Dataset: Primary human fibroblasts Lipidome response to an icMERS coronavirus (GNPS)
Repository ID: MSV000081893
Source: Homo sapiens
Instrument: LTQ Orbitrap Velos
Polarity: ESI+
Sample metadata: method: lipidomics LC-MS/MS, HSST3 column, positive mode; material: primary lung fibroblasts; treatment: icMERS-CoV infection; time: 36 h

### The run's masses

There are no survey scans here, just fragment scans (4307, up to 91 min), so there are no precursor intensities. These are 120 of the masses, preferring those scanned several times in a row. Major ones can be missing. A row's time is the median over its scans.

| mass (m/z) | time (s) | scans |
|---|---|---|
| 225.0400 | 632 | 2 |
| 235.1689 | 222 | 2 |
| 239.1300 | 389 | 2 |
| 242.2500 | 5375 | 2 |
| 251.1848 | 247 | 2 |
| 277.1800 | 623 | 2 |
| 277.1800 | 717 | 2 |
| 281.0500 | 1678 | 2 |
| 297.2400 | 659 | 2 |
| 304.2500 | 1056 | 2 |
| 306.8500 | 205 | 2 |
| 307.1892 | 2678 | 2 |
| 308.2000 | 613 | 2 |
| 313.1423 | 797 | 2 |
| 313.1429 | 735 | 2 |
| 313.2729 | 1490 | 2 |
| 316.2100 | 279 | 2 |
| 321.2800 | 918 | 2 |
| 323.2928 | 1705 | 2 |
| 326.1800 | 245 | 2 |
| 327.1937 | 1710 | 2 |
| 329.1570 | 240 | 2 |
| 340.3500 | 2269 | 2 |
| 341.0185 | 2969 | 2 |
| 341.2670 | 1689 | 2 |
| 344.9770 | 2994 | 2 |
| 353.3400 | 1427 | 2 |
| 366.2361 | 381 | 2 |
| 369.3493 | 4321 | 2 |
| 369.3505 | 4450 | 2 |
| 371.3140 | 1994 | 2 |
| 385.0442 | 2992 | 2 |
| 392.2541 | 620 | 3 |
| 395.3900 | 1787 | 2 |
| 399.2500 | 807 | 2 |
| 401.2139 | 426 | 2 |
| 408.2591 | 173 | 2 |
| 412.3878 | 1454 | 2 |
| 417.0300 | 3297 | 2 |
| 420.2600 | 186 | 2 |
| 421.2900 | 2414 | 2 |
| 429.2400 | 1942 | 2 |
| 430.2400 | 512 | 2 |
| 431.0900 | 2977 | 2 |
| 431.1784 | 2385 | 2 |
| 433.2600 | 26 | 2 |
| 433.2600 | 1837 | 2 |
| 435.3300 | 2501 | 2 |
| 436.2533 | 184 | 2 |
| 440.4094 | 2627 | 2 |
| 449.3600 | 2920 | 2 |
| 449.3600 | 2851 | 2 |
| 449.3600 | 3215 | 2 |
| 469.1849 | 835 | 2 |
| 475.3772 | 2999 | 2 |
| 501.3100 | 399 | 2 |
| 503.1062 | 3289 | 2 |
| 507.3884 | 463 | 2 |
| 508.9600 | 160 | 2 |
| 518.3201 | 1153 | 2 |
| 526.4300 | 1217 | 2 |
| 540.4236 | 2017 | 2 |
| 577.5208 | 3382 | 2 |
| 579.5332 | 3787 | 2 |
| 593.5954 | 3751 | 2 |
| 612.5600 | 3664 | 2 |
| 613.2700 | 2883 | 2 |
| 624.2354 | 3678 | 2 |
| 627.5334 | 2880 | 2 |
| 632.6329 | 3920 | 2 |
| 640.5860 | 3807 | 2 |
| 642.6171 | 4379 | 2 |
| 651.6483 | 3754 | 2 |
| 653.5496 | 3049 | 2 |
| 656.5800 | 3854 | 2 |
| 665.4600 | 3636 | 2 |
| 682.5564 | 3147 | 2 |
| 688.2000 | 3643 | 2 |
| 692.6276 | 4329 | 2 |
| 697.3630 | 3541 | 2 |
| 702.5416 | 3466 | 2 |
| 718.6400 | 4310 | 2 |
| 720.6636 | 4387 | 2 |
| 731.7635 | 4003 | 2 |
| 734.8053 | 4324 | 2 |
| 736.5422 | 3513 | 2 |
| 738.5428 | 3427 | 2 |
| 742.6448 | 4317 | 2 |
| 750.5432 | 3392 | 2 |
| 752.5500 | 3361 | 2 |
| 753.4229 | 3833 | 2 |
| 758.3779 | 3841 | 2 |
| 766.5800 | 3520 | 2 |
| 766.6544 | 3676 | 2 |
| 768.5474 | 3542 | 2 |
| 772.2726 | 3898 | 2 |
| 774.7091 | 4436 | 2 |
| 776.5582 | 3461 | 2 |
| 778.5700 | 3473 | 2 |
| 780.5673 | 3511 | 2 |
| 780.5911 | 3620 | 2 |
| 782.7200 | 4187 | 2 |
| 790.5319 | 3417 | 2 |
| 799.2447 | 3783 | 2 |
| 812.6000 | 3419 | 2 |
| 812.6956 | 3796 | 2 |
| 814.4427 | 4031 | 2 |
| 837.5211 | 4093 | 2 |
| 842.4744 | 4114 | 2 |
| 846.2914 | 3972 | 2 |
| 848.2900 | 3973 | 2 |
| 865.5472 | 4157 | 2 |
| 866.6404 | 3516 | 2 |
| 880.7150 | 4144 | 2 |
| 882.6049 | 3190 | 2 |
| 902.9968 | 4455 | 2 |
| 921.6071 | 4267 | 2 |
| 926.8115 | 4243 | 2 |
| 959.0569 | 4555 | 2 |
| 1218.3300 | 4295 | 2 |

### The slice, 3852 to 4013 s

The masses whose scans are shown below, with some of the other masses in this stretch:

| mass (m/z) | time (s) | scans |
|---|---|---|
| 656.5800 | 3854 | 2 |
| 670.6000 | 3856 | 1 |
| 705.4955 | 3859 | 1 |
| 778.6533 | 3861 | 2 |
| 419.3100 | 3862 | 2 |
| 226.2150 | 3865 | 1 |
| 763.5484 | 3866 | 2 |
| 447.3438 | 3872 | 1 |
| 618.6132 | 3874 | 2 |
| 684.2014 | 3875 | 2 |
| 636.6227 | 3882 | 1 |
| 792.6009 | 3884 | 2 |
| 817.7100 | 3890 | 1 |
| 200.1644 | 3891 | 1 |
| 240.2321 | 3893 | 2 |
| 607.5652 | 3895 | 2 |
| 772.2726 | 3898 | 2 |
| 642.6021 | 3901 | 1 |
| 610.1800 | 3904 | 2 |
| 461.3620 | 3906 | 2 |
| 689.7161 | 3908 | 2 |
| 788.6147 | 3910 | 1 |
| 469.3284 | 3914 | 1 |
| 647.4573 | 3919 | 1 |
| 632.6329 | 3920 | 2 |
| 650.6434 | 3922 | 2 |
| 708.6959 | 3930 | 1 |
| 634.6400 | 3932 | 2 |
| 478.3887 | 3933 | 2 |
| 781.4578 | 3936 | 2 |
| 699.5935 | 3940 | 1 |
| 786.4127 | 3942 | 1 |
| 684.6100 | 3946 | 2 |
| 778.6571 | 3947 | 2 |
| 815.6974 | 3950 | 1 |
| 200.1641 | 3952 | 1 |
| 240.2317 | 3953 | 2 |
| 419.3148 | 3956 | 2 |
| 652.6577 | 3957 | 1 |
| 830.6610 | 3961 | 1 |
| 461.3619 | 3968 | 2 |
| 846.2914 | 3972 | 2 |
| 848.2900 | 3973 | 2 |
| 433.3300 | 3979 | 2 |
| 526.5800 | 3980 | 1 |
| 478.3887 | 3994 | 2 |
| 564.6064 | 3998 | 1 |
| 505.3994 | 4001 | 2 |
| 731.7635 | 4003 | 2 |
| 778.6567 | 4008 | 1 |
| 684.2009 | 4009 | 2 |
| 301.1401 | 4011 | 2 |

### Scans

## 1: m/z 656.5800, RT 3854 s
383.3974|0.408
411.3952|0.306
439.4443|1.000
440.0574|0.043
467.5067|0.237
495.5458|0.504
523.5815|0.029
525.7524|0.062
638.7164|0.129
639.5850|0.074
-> Ion formula C39H78NO6+; adduct and structure open. A better scan would help confirm this.

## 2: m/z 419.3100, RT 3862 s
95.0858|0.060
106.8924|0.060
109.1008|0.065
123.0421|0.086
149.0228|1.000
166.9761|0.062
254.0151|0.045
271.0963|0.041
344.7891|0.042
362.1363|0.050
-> By mass alone: 109.1008 C8H13+, 95.0858 C7H11+.

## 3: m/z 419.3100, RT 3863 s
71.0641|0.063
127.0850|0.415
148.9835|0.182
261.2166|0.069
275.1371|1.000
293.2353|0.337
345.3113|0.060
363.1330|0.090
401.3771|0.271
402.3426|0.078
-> Formula candidates: C21H43N2O6+ 0.14.

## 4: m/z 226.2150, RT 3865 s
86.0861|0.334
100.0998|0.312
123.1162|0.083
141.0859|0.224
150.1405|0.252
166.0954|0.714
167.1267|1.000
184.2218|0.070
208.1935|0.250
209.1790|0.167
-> Tentative composition C14H28NO+. A better scan would help confirm this. Some main peaks are unassigned, so the spectrum may be mixed.

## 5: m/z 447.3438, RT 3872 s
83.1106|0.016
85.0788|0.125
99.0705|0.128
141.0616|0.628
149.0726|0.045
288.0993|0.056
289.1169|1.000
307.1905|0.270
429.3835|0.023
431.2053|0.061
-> Tentative composition C28H47O4+. A better scan would help confirm this. Some main peaks are unassigned, so the spectrum may be mixed.

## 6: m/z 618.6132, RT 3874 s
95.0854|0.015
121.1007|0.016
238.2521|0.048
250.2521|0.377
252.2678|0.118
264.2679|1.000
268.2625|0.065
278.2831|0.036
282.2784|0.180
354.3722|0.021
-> Level 3: Cer 41:1;O2 | C41H81NO3 | [M+H-H2O]+. Sum composition; the individual chains are not resolved.
Peak formulas, by exact mass:
  282.2784 C18H36NO+
  268.2625 C17H34NO+
  264.2679 C18H34N+
  252.2678 C17H34N+
  250.2521 C17H32N+
  238.2521 C16H32N+

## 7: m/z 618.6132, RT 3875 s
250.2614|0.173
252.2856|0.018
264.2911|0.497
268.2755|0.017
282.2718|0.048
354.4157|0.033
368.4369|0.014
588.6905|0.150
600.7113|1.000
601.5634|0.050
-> Ion formula C41H80NO2+; adduct and structure open. A better scan would help confirm this. Some main peaks are unassigned, so the spectrum may be mixed.

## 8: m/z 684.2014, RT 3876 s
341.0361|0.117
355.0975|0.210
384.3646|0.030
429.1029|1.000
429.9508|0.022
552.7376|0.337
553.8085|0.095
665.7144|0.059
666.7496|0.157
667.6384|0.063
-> Reads as siloxane background ion. A better scan would help confirm this.

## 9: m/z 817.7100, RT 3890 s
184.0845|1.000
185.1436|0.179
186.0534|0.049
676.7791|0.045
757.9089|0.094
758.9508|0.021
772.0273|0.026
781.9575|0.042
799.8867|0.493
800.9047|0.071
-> Probably SM 42:0;O2, C47H97N2O6P, as [M+H]+. A better scan would help confirm this.

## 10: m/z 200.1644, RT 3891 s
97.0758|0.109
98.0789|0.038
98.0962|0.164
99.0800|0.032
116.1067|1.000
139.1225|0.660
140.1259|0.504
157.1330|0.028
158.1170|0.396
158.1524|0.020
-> Likely formula C11H21NO2 ([M+H]+, ion C11H22NO2+).
Peak formulas, by exact mass:
  158.1170 C8H16NO2+ (loss of C3H6)
  116.1067 C6H14NO+ (loss of C5H8O)
  98.0962 C6H12N+

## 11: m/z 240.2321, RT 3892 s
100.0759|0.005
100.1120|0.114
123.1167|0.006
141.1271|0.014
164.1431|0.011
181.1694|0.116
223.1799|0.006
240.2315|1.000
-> Tentative composition C15H30NO+.
Peak formulas, by exact mass:
  240.2315 C15H30NO+ (precursor)
  141.1271 C9H17O+ (loss of C6H13N)
  123.1167 C9H15+
  100.1120 C6H14N+
  100.0759 C5H10NO+

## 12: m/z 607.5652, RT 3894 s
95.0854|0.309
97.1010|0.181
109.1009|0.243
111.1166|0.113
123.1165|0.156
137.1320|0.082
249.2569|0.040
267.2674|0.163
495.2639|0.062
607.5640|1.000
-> Ion formula C39H75O4+; adduct and structure open. Class: Glycerolipids.
Peak formulas, by exact mass:
  607.5640 C39H75O4+ (precursor)
  267.2674 C18H35O+
  249.2569 C18H33+
  137.1320 C10H17+
  123.1165 C9H15+
  111.1166 C8H15+
  109.1009 C8H13+
  97.1010 C7H13+
  95.0854 C7H11+

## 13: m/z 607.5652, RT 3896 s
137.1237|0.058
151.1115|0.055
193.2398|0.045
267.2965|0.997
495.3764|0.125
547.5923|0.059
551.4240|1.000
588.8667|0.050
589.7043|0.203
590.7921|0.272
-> Ion formula C39H75O4+; adduct and structure open. A better scan would help confirm this.

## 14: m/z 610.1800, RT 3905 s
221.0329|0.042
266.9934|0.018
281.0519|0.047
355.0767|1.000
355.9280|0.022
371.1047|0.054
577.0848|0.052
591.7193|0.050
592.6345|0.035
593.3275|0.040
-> Reads as siloxane background ion. A better scan would help confirm this.

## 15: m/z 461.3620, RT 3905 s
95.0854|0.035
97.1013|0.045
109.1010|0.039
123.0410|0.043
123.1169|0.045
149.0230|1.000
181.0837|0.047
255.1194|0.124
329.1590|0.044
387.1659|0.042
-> Tentative composition C29H49O4+. This spectrum alone may not be enough to confirm it.
Peak formulas, by exact mass:
  149.0230 C8H5O3+
  123.1169 C9H15+
  97.1013 C7H13+

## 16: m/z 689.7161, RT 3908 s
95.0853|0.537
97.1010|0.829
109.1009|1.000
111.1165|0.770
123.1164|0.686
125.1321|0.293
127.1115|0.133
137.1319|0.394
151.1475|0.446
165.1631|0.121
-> Formula candidates: C47H93O2+ 0.74. If right, neutral C47H92O2, [M+H]+. Under C47H93O2+: fragments: 165.1631 C12H21+, 151.1475 C11H19+, 137.1319 C10H17+, 127.1115 C8H15O+, 125.1321 C9H17+, 123.1164 C9H15+, 111.1165 C8H15+, 109.1009 C8H13+, 97.1010 C7H13+, 95.0853 C7H11+.

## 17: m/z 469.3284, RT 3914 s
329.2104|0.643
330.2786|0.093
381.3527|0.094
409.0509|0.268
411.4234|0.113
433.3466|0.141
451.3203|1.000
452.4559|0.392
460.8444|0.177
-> Tentative composition C30H45O4+.
Peak formulas, by exact mass:
  451.3203 C30H43O3+ (loss of H2O)
  381.3527 C28H45+ (loss of C2O4)
  329.2104 C21H29O3+
Ranked candidates for C30H44O4 [M+H]+:
  Ganoderic acid dm, CC(=CCCC(C)C1CCC2(C)C3=C(CCC12C)C1(C)CCC(=O)C(C)(C)C1CC3=O)C(=O)O (0.11)
  Meliasenin B, CC(C)=CCCC1C(=O)OC2CC3(C)C4=CC(=O)C5C(C)(C)C(O)CCC5(C)C4CCC3(C)C21 (0.04)
  not listed (0.85)

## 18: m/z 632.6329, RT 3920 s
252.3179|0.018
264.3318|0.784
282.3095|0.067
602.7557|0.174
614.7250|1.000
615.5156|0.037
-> Ion formula C42H82NO2+; adduct and structure open. A better scan would help confirm this. Some main peaks are unassigned, so the spectrum may be mixed.

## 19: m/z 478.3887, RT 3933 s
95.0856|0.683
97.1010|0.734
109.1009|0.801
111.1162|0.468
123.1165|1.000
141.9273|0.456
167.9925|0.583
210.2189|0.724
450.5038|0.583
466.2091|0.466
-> Tentative composition C29H52NO4+.

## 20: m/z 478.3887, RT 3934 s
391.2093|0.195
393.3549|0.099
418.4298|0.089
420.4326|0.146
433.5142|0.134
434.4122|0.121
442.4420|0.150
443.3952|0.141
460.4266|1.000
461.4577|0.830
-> Tentative composition C29H52NO4+. A better scan would help confirm this.

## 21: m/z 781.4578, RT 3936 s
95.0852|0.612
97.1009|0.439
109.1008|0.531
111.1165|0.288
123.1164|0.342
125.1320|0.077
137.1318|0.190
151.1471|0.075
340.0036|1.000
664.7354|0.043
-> By mass alone: 125.1320 C9H17+, 123.1164 C9H15+, 111.1165 C8H15+, 109.1008 C8H13+, 97.1009 C7H13+, 95.0852 C7H11+.

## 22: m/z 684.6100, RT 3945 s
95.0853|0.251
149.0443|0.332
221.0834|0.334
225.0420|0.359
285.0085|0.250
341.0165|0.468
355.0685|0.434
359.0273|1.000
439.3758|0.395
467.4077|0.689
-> Formula only (level 4): ion C41H82NO6+; adduct uncertain.
Peak formulas, by exact mass:
  467.4077 C29H55O4+
  439.3758 C27H51O4+
  149.0443 C5H9O5+
  95.0853 C7H11+

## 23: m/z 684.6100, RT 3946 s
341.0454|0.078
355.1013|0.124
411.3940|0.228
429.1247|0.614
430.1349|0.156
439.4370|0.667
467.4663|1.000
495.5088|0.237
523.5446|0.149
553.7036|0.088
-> Ion formula C41H82NO6+; adduct and structure open. Class: Glycerolipids. A better scan would help confirm this.
Peak formulas, by exact mass:
  523.5446 C35H71O2+
  495.5088 C33H67O2+

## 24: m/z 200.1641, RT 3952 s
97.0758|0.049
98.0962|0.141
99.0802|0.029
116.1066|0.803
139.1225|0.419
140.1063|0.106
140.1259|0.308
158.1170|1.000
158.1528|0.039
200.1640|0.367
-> Likely formula C11H21NO2 ([M+H]+, ion C11H22NO2+).
Peak formulas, by exact mass:
  200.1640 C11H22NO2+ (precursor)
  158.1170 C8H16NO2+ (loss of C3H6)
  140.1063 C8H14NO+ (loss of C3H8O)
  116.1066 C6H14NO+ (loss of C5H8O)
  98.0962 C6H12N+

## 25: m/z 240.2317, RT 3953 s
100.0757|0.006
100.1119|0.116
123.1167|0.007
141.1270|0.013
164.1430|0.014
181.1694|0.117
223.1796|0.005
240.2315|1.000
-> Tentative composition C15H30NO+.

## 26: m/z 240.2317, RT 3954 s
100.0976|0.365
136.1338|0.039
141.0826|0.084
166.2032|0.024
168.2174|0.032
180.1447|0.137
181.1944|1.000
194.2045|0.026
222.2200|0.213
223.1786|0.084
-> Tentative composition C15H30NO+.
Peak formulas, by exact mass:
  222.2200 C15H28N+ (loss of H2O)
  181.1944 C13H25+ (loss of C2H5NO)

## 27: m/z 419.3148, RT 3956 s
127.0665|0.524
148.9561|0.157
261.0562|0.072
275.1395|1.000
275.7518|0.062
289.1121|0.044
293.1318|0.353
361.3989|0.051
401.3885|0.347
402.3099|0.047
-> Ion formula C26H43O4+; adduct and structure open. A better scan would help confirm this. Some main peaks are unassigned, so the spectrum may be mixed.

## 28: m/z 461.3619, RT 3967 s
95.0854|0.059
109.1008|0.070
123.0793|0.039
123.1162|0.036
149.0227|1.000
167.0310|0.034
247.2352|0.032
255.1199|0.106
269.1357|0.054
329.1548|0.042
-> Tentative composition C29H49O4+. This spectrum alone may not be enough to confirm it.
Peak formulas, by exact mass:
  149.0227 C8H5O3+
  109.1008 C8H13+
  95.0854 C7H11+

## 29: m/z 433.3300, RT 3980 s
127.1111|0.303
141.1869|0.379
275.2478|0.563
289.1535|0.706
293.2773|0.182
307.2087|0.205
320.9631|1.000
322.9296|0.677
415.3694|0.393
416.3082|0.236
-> Tentative composition C27H45O4+. This spectrum alone may not be enough to confirm it. Some main peaks are unassigned, so the spectrum may be mixed.

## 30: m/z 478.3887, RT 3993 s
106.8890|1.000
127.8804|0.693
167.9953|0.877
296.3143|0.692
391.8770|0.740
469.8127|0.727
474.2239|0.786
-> Tentative composition C29H52NO4+. This ion alone may not settle the call.

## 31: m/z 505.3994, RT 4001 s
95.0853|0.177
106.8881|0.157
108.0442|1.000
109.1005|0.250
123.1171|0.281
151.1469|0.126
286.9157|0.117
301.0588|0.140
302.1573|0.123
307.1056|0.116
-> Tentative composition C30H53N2O4+. A better scan would help confirm this.
Peak formulas, by exact mass:
  151.1469 C11H19+
  123.1171 C9H15+
  109.1005 C8H13+
  108.0442 C6H6NO+
  95.0853 C7H11+

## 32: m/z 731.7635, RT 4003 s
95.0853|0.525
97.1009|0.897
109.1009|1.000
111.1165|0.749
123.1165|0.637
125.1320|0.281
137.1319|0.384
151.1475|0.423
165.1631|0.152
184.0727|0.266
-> Formula candidates: C50H99O2+ 0.59. If right, neutral C50H98O2, [M+H]+. Under C50H99O2+: fragment formulas: 165.1631 C12H21+, 151.1475 C11H19+, 137.1319 C10H17+, 125.1320 C9H17+, 123.1165 C9H15+, 111.1165 C8H15+, 109.1009 C8H13+, 97.1009 C7H13+, 95.0853 C7H11+.

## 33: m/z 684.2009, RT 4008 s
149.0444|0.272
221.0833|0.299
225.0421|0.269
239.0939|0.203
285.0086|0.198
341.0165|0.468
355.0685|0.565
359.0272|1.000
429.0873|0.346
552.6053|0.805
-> Reads as siloxane background ion.

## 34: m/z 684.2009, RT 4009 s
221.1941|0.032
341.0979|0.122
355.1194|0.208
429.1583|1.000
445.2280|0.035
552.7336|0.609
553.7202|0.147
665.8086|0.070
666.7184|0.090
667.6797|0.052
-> Reads as siloxane background ion. A better scan would help confirm this.

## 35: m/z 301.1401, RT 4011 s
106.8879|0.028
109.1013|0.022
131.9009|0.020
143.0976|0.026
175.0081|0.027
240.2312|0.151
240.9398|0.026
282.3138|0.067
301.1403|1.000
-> Ion formula C16H22NaO4+; adduct and structure open. This ion alone may not settle the call.

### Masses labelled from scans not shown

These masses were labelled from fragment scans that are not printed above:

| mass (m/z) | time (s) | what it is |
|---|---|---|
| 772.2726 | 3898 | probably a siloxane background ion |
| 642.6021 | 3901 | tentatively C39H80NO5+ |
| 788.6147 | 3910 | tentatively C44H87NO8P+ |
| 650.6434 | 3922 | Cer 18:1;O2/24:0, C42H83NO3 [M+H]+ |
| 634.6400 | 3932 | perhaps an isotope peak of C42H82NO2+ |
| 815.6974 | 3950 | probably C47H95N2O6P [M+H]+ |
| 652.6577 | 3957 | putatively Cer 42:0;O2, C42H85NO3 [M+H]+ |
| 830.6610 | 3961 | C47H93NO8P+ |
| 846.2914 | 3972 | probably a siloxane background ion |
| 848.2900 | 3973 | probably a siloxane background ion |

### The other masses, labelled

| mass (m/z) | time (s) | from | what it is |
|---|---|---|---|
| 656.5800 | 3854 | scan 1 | probably C39H78NO6+ |
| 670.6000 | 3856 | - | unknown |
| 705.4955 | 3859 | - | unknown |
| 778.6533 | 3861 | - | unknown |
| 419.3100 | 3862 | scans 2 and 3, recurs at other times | unknown (perhaps background, or a peak's tail) |
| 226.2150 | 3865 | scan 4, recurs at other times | tentatively C14H28NO+ (the spectrum may be mixed) (perhaps background, or a peak's tail) |
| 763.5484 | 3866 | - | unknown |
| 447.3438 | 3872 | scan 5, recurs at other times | tentatively C28H47O4+ (the spectrum may be mixed) (perhaps background, or a peak's tail) |
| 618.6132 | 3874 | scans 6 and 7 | Cer 41:1;O2, C41H81NO3 [M+H-H2O]+ |
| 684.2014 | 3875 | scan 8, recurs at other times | probably a siloxane background ion (perhaps background, or a peak's tail) |
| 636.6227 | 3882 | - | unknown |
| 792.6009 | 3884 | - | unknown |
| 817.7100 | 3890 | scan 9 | likely SM 42:0;O2, C47H97N2O6P [M+H]+ |
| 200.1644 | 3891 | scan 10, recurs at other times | probably C11H21NO2 [M+H]+ (perhaps background, or a peak's tail) |
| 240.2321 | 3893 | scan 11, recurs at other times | tentatively C15H30NO+ (perhaps background, or a peak's tail) |
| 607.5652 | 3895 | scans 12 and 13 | C39H75O4+ |
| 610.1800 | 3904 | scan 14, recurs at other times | probably a siloxane background ion (perhaps background, or a peak's tail) |
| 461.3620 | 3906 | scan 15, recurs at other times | tentatively C29H49O4+ (perhaps background, or a peak's tail) |
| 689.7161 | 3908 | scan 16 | unknown |
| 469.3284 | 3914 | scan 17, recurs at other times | tentatively C30H45O4+ (perhaps background, or a peak's tail) |
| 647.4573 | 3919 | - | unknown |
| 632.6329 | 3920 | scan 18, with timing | probably [M+H-H2O]+ of the molecule that gives 650.6434 (Cer 18:1;O2/24:0) |
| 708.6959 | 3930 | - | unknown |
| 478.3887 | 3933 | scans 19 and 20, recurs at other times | tentatively C29H52NO4+ (perhaps background, or a peak's tail) |
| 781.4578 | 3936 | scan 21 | unknown |
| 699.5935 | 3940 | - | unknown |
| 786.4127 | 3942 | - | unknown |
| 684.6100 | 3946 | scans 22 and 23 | C41H82NO6+ |
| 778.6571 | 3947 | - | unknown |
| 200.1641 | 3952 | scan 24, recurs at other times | probably C11H21NO2 [M+H]+ (perhaps background, or a peak's tail) |
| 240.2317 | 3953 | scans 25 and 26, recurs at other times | tentatively C15H30NO+ (perhaps background, or a peak's tail) |
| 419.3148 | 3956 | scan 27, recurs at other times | probably C26H43O4+ (the spectrum may be mixed) (perhaps background, or a peak's tail) |
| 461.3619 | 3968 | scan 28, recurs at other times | tentatively C29H49O4+ (perhaps background, or a peak's tail) |
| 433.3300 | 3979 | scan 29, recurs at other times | tentatively C27H45O4+ (the spectrum may be mixed) (perhaps background, or a peak's tail) |
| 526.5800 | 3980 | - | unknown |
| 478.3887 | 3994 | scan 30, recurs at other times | tentatively C29H52NO4+ (perhaps background, or a peak's tail) |
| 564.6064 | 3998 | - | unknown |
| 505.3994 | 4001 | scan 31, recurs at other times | tentatively C30H53N2O4+ (perhaps background, or a peak's tail) |
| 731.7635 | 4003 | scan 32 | unknown |
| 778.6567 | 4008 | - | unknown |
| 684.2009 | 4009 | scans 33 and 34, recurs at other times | probably a siloxane background ion (perhaps background, or a peak's tail) |
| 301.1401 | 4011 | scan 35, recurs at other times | probably C16H22NaO4+ (perhaps background, or a peak's tail) |

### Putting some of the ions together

- At 3922 s, 2 masses probably come from one molecule, Cer 18:1;O2/24:0 (C42H83NO3): 650.6434 [M+H]+ and 632.6329 [M+H-H2O]+.